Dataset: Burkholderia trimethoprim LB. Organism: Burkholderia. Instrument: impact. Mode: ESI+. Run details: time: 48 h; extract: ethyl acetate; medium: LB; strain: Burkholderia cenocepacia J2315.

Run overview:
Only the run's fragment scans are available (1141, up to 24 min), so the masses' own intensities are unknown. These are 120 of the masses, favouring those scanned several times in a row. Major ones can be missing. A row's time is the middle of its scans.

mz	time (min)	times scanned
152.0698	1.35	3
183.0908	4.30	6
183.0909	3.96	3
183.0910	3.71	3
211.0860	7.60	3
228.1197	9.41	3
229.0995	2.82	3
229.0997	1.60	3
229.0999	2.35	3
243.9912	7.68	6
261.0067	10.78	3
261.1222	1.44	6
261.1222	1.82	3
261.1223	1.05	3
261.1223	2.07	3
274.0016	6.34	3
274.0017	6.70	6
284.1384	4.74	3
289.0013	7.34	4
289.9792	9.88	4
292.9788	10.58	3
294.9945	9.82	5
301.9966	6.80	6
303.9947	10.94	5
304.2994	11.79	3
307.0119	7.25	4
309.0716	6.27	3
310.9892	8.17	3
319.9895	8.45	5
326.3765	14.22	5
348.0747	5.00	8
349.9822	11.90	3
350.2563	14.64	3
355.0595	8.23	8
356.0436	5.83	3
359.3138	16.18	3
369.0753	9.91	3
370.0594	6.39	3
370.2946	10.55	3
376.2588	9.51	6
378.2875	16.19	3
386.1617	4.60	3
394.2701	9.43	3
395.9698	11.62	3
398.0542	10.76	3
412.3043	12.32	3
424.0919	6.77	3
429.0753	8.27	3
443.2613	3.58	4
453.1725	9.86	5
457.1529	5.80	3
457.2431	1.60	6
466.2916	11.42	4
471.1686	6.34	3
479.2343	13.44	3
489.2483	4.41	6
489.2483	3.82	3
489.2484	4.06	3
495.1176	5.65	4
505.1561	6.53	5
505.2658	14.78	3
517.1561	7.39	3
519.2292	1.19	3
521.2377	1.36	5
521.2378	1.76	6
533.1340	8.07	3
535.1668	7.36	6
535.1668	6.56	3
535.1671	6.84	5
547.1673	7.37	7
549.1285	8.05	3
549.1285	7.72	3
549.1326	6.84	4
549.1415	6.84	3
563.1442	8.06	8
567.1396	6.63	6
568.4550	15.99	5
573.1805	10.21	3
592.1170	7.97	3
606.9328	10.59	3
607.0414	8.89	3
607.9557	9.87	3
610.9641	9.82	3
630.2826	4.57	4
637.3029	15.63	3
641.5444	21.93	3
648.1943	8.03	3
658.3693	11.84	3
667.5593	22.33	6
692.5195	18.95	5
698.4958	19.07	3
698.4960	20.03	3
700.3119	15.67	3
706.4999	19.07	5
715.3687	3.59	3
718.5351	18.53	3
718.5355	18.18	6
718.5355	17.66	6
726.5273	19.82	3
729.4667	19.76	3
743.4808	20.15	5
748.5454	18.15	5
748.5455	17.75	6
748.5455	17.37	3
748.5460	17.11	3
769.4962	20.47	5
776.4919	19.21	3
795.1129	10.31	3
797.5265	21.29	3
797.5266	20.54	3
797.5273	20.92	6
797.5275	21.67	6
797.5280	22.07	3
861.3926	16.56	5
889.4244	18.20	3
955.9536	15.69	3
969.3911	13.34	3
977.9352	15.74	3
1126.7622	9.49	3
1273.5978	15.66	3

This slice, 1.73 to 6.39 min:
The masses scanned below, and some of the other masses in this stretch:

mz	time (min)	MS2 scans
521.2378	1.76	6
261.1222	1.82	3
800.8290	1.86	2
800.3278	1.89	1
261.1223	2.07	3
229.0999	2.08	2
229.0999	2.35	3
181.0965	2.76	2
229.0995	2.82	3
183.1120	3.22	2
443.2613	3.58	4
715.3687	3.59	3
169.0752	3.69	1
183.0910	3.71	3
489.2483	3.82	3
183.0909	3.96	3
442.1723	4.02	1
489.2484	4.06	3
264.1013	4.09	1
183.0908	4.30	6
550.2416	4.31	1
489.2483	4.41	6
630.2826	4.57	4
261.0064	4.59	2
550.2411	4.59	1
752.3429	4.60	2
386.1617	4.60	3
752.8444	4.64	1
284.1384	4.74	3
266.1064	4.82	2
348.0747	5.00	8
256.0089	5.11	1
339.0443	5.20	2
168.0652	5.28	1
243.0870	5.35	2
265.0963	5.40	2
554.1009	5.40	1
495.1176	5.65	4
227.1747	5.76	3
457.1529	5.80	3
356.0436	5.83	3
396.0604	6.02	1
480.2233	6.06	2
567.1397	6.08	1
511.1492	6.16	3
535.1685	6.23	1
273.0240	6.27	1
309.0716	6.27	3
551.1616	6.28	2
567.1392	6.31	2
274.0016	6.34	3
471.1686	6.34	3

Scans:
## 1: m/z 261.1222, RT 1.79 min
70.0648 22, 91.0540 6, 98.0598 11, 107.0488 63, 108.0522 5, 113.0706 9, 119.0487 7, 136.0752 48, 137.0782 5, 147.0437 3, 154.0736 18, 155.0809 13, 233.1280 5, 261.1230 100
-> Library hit: cyclo(tyrosyl-prolyl); C14H16N2O3; [M+H]+; O=C1C(Cc2ccc(O)cc2)N=C(O)C2CCCN12.
Peaks:
70.0648 C4H8N+ pyrrolinium (proline/pyrrolidine immonium)
91.0540 C7H7+ benzyl/tropylium
98.0598 C5H8NO+ loss of C9H9NO2
107.0488 C7H7O+ hydroxybenzyl
113.0706 C5H9N2O+ loss of C9H8O2
119.0487 C8H7O+ loss of C6H10N2O2
136.0752 C8H10NO+ tyrosine immonium
147.0437 C9H7O2+ loss of C5H10N2O
154.0736 C7H10N2O2+•
155.0809 C7H11N2O2+ (*C1N=C(O)C2CCCN2C1=O)
233.1280 C13H17N2O2+ loss of CO
261.1230 C14H17N2O3+ precursor

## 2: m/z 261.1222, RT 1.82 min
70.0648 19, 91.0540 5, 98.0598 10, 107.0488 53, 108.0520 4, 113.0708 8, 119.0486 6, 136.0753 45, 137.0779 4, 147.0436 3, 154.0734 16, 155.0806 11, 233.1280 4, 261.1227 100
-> Putatively cyclo(tyrosyl-prolyl) (C14H16N2O3, [M+H]+): O=C1C(Cc2ccc(O)cc2)N=C(O)C2CCCN12.
Peaks:
70.0648 C4H8N+ pyrrolinium (proline/pyrrolidine immonium)
91.0540 C7H7+ benzyl/tropylium
98.0598 C5H8NO+ loss of C9H9NO2
107.0488 C7H7O+ hydroxybenzyl
113.0708 C5H9N2O+ loss of C9H8O2
119.0486 C8H7O+ loss of C6H10N2O2
136.0753 C8H10NO+ tyrosine immonium
147.0436 C9H7O2+ loss of C5H10N2O
154.0734 C7H10N2O2+•
155.0806 C7H11N2O2+ (*C1N=C(O)C2CCCN2C1=O)
233.1280 C13H17N2O2+ loss of CO
261.1227 C14H17N2O3+ precursor

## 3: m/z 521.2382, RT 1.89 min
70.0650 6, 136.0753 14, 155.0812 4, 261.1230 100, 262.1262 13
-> Comes out with scan 1, and the two masses fit one molecule, C14H16N2O3, as [M+H]+ there and [2M+H]+ here. So this ion is probably C28H33N4O6+.
Peaks:
70.0650 C4H8N+
136.0753 C8H10NO+
155.0812 C7H11N2O2+
261.1230 C14H17N2O3+

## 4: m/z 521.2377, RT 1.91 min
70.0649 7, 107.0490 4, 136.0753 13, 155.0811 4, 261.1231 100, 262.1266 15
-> Elutes with scan 1, and the two masses fit one molecule, C14H16N2O3, as [M+H]+ there and [2M+H]+ here. The ion is then C28H33N4O6+.
Peaks:
70.0649 C4H8N+
107.0490 C7H7O+
136.0753 C8H10NO+
155.0811 C7H11N2O2+
261.1231 C14H17N2O3+

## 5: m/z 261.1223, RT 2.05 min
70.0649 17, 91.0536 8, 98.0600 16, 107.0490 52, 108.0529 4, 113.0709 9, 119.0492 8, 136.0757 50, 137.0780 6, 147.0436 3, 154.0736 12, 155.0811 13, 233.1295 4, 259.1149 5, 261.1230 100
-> [M+H]+ of cyclo(tyrosyl-prolyl) (C14H16N2O3); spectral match. O=C1C(Cc2ccc(O)cc2)N=C(O)C2CCCN12.
Peaks:
70.0649 C4H8N+ pyrrolinium (proline/pyrrolidine immonium)
91.0536 C7H7+ benzyl/tropylium
98.0600 C5H8NO+ loss of C9H9NO2
107.0490 C7H7O+ hydroxybenzyl
113.0709 C5H9N2O+ loss of C9H8O2
119.0492 C8H7O+ loss of C6H10N2O2
136.0757 C8H10NO+ tyrosine immonium
147.0436 C9H7O2+ loss of C5H10N2O
154.0736 C7H10N2O2+•
155.0811 C7H11N2O2+ (*C1N=C(O)C2CCCN2C1=O)
233.1295 C13H17N2O2+ loss of CO
261.1230 C14H17N2O3+ precursor

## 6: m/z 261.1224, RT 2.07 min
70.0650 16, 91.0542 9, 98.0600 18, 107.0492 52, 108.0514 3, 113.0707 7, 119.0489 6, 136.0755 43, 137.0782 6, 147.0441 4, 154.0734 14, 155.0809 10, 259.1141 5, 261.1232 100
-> Neutral formula C14H16N2O3 ([M+H]+); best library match cyclo(tyrosyl-prolyl), SMILES O=C1C(Cc2ccc(O)cc2)N=C(O)C2CCCN12.
Peaks:
70.0650 C4H8N+ pyrrolinium (proline/pyrrolidine immonium)
91.0542 C7H7+ benzyl/tropylium
98.0600 C5H8NO+ loss of C9H9NO2
107.0492 C7H7O+ hydroxybenzyl
113.0707 C5H9N2O+ loss of C9H8O2
119.0489 C8H7O+ loss of C6H10N2O2
136.0755 C8H10NO+ tyrosine immonium
147.0441 C9H7O2+ loss of C5H10N2O
154.0734 C7H10N2O2+•
155.0809 C7H11N2O2+ (*C1N=C(O)C2CCCN2C1=O)
261.1232 C14H17N2O3+ precursor

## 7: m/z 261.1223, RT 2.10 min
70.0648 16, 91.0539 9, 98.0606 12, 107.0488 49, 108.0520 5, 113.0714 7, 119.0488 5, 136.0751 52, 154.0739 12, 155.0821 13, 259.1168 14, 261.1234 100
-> Neutral formula C14H16N2O3 ([M+H]+); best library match cyclo(tyrosyl-prolyl), SMILES O=C1C(Cc2ccc(O)cc2)N=C(O)C2CCCN12.
Peaks:
70.0648 C4H8N+ pyrrolinium (proline/pyrrolidine immonium)
91.0539 C7H7+ benzyl/tropylium
98.0606 C5H8NO+ loss of C9H9NO2
107.0488 C7H7O+ hydroxybenzyl
113.0714 C5H9N2O+ loss of C9H8O2
119.0488 C8H7O+ loss of C6H10N2O2
136.0751 C8H10NO+ tyrosine immonium
154.0739 C7H10N2O2+•
155.0821 C7H11N2O2+ (*C1N=C(O)C2CCCN2C1=O)

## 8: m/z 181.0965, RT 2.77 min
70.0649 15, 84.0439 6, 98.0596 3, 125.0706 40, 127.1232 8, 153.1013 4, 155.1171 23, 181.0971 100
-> Ion formula C9H13N2O2+; adduct and structure open. Possibly formed in the source. (p = 0.99).
Peaks:
70.0649 C4H8N+ loss of C5H5NO2
84.0439 C4H6NO+ loss of C5H7NO
98.0596 C5H8NO+ loss of C4H5NO
125.0706 C6H9N2O+ loss of C3H4O
153.1013 C8H13N2O+ loss of CO
181.0971 C9H13N2O2+ precursor

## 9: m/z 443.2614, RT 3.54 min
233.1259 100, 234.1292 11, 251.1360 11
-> Ion formula C22H36N4NaO4+; adduct and structure open. (p = 0.97).
Peaks:
233.1259 C11H18N2NaO2+
251.1360 C11H20N2NaO3+ loss of C11H16N2O

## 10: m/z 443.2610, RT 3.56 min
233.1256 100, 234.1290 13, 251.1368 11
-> Ion formula C22H36N4NaO4+; adduct and structure open. (p = 0.97).
Peaks:
251.1368 C11H20N2NaO3+ loss of C11H16N2O

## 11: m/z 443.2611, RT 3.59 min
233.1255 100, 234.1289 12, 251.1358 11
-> Ion formula C22H36N4NaO4+; adduct and structure open. (p = 0.97).
Peaks:
251.1358 C11H20N2NaO3+ loss of C11H16N2O

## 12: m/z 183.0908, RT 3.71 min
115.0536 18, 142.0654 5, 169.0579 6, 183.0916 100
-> Ion formula C12H11N2+; adduct and structure open. (p = 0.99).
Peaks:
115.0536 C9H7+ loss of C3H4N2
142.0654 C10H8N+ loss of C2H3N
183.0916 C12H11N2+ precursor

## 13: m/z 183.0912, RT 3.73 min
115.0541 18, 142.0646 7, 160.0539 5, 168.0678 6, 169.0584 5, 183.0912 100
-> Ion formula C12H11N2+; adduct and structure open. (p = 1.00).
Peaks:
115.0541 C9H7+ loss of C3H4N2
142.0646 C10H8N+ loss of C2H3N
168.0678 C11H8N2+•
183.0912 C12H11N2+ precursor

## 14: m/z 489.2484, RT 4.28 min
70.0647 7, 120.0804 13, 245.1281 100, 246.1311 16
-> Ion formula C28H33N4O4+; adduct and structure open. (p = 1.00).
Peaks:
70.0647 C4H8N+
120.0804 C8H10N+
245.1281 C14H17N2O2+

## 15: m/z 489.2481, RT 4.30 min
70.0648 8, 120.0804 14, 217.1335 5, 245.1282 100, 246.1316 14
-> Ion formula C28H33N4O4+; adduct and structure open. (p = 1.00). Likely class: Carboxylic acids and derivatives.
Peaks:
70.0648 C4H8N+
120.0804 C8H10N+
217.1335 C13H17N2O+
245.1282 C14H17N2O2+

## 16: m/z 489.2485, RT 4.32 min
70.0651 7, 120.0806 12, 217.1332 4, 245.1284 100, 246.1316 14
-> Ion formula C28H33N4O4+; adduct and structure open. (p = 1.00).
Peaks:
70.0651 C4H8N+
120.0806 C8H10N+
217.1332 C13H17N2O+
245.1284 C14H17N2O2+

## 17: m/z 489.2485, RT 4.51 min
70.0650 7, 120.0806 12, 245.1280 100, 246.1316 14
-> Ion formula C28H33N4O4+; adduct and structure open. (p = 1.00). Likely class: Carboxylic acids and derivatives.
Peaks:
70.0650 C4H8N+
120.0806 C8H10N+
245.1280 C14H17N2O2+

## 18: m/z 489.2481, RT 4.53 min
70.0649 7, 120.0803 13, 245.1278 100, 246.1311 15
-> Ion formula C28H33N4O4+; adduct and structure open. (p = 1.00).
Peaks:
70.0649 C4H8N+
120.0803 C8H10N+
245.1278 C14H17N2O2+

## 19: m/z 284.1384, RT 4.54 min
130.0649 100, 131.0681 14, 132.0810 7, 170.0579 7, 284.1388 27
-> Putatively cyclo(L-Trp-L-Pro) (C16H17N3O2, [M+H]+): C12CCCN1C(=O)C(Cc1c[nH]c3ccccc13)NC2=O.
Peaks:
130.0649 C9H8N+ indolylmethyl (quinolinium)
132.0810 C9H10N+ (*Cc1c[nH]c2ccccc12)
284.1388 C16H18N3O2+ precursor

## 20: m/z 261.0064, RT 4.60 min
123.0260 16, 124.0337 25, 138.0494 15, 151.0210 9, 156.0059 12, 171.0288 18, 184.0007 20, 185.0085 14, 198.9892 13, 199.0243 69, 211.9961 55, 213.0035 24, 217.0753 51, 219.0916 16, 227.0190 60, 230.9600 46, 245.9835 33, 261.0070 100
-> Ion formula C10H13O2S3+; adduct and structure open. (p = 1.00).
Peaks:
123.0260 C7H7S+ loss of C3H6O2S2
124.0337 C7H8S+•
138.0494 C8H10S+•
151.0210 C8H7OS+ loss of C2H6OS2
156.0059 C7H8S2+•
171.0288 C8H11S2+ loss of C2H2O2S
184.0007 C8H8OS2+•
185.0085 C8H9OS2+ loss of C2H4OS
198.9892 C8H7O2S2+ loss of C2H6S
199.0243 C9H11OS2+ loss of CH2OS
211.9961 C9H8O2S2+•
213.0035 C9H9O2S2+ loss of CH4S
227.0190 C10H11O2S2+ loss of H2S
230.9600 C8H7O2S3+ loss of C2H6
245.9835 C9H10O2S3+•
261.0070 C10H13O2S3+ precursor

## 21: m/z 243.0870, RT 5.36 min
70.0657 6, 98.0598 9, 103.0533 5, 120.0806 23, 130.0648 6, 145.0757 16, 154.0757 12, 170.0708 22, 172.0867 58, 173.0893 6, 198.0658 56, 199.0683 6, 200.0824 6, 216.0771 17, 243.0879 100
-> Level 3: C12H10N4O2 | [M+H]+ | lumichrome or isomer | c12nc3cc(C)c(C)cc3nc1c(=O)[nH]c(=O)[nH]2.
Peaks:
103.0533 C8H7+ loss of C4H4N4O2
130.0648 C9H8N+ loss of C3H3N3O2
145.0757 C9H9N2+ loss of C3H2N2O2
170.0708 C10H8N3+ loss of C2H3NO2
172.0867 C10H10N3+ loss of C2HNO2
198.0658 C11H8N3O+ loss of CH3NO
200.0824 C11H10N3O+ loss of HNCO
216.0771 C11H10N3O2+ loss of HCN
243.0879 C12H11N4O2+ precursor

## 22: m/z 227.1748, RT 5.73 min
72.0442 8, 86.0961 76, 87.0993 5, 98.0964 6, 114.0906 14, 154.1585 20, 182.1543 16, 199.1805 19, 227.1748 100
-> Ion formula C12H23N2O2+; adduct and structure open. (p = 1.00). Likely class: Carboxylic acids and derivatives.
Peaks:
72.0442 C3H6NO+ loss of C9H17NO
86.0961 C5H12N+ loss of C7H11NO2
98.0964 C6H12N+ loss of C6H11NO2
114.0906 C6H12NO+ loss of C6H11NO
154.1585 C10H20N+ loss of C2H3NO2
182.1543 C11H20NO+ loss of CH3NO
199.1805 C11H23N2O+ loss of CO
227.1748 C12H23N2O2+ precursor

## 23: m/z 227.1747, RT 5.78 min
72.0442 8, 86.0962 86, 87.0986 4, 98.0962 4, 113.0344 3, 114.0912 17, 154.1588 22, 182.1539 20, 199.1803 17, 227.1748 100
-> Ion formula C12H23N2O2+; adduct and structure open. (p = 1.00).
Peaks:
72.0442 C3H6NO+ loss of C9H17NO
86.0962 C5H12N+ loss of C7H11NO2
98.0962 C6H12N+ loss of C6H11NO2
113.0344 C4H5N2O2+ loss of C8H18
114.0912 C6H12NO+ loss of C6H11NO
154.1588 C10H20N+ loss of C2H3NO2
182.1539 C11H20NO+ loss of CH3NO
199.1803 C11H23N2O+ loss of CO
227.1748 C12H23N2O2+ precursor

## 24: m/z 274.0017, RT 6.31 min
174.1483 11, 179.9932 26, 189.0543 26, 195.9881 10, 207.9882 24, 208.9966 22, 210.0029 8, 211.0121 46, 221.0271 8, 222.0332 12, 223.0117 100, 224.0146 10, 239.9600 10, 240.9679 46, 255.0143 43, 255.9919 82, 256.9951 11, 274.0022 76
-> Likely formula C10H11NO2S3 ([M+H]+, ion C10H12NO2S3+). (p = 0.92).
Peaks:
179.9932 C8H6NS2+ loss of C2H6O2S
195.9881 C8H6NOS2+ loss of C2H6OS
207.9882 C9H6NOS2+
208.9966 C9H7NOS2+•
211.0121 C9H9NOS2+•
223.0117 C10H9NOS2+•
239.9600 C9H6NOS3+
240.9679 C9H7NOS3+•
255.9919 C10H10NOS3+ loss of H2O
274.0022 C10H12NO2S3+ precursor

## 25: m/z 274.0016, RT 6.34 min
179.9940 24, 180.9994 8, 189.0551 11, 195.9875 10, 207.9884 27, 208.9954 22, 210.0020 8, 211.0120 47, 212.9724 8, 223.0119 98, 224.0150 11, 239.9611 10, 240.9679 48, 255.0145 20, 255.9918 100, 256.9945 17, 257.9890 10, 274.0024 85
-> Likely formula C10H11NO2S3 ([M+H]+, ion C10H12NO2S3+). (p = 0.92).
Peaks:
179.9940 C8H6NS2+ loss of C2H6O2S
195.9875 C8H6NOS2+ loss of C2H6OS
207.9884 C9H6NOS2+
208.9954 C9H7NOS2+•
211.0120 C9H9NOS2+•
223.0119 C10H9NOS2+•
239.9611 C9H6NOS3+
240.9679 C9H7NOS3+•
255.9918 C10H10NOS3+ loss of H2O
274.0024 C10H12NO2S3+ precursor

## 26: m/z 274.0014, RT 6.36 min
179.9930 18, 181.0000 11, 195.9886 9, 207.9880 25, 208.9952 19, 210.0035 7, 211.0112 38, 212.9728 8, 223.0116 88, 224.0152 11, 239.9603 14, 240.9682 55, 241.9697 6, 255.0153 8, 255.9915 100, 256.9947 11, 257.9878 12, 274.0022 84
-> Likely formula C10H11NO2S3 ([M+H]+, ion C10H12NO2S3+). (p = 0.92).
Peaks:
179.9930 C8H6NS2+ loss of C2H6O2S
181.0000 C8H7NS2+•
195.9886 C8H6NOS2+ loss of C2H6OS
207.9880 C9H6NOS2+
208.9952 C9H7NOS2+•
210.0035 C9H8NOS2+ loss of CH4OS
211.0112 C9H9NOS2+•
223.0116 C10H9NOS2+•
239.9603 C9H6NOS3+
240.9682 C9H7NOS3+•
255.9915 C10H10NOS3+ loss of H2O
274.0022 C10H12NO2S3+ precursor

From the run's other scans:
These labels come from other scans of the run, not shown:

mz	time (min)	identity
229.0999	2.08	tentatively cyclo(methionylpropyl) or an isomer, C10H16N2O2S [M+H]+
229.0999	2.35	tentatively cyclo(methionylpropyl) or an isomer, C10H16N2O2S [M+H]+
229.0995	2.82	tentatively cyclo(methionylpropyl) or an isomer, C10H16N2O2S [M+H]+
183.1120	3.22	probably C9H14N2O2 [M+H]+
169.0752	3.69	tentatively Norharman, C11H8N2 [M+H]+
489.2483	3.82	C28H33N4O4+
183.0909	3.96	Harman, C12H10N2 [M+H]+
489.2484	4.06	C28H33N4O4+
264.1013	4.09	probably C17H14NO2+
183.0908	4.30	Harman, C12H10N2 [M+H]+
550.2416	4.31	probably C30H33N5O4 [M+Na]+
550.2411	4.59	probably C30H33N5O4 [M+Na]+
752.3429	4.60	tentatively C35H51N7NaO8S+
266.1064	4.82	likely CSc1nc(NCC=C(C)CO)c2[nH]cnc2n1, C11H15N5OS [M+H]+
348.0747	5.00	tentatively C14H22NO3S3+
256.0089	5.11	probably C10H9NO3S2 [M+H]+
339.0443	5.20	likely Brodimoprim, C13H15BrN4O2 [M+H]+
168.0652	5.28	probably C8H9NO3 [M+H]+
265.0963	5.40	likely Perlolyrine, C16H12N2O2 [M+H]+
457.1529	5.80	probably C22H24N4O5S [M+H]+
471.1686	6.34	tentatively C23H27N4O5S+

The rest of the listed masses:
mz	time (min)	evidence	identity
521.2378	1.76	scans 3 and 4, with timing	probably [2M+H]+ of the molecule that gives 261.1222 (putatively cyclo(tyrosyl-prolyl))
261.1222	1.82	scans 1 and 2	putatively cyclo(tyrosyl-prolyl), C14H16N2O3 [M+H]+
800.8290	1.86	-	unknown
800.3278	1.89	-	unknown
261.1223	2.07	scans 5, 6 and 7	putatively cyclo(tyrosyl-prolyl), C14H16N2O3 [M+H]+
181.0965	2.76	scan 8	C9H13N2O2+
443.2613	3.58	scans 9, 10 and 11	C22H36N4NaO4+
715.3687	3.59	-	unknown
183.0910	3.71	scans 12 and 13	C12H11N2+
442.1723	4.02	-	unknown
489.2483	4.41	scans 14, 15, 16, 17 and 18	C28H33N4O4+
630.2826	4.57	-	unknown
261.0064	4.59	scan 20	C10H13O2S3+
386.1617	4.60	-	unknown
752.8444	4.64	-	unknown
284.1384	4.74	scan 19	putatively cyclo(L-Trp-L-Pro), C16H17N3O2 [M+H]+
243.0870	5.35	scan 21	tentatively lumichrome or an isomer, C12H10N4O2 [M+H]+
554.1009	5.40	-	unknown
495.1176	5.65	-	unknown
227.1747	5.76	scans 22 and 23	C12H23N2O2+
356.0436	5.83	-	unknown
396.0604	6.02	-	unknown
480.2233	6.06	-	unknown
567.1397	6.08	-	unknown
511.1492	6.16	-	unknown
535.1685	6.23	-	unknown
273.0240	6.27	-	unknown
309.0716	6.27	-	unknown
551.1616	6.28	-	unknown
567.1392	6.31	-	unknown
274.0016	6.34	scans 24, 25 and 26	probably C10H11NO2S3 [M+H]+

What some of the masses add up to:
- At 1.82 min, 2 masses probably come from one molecule, putatively cyclo(tyrosyl-prolyl) (C14H16N2O3): 261.1222 [M+H]+ and 521.2378 [2M+H]+.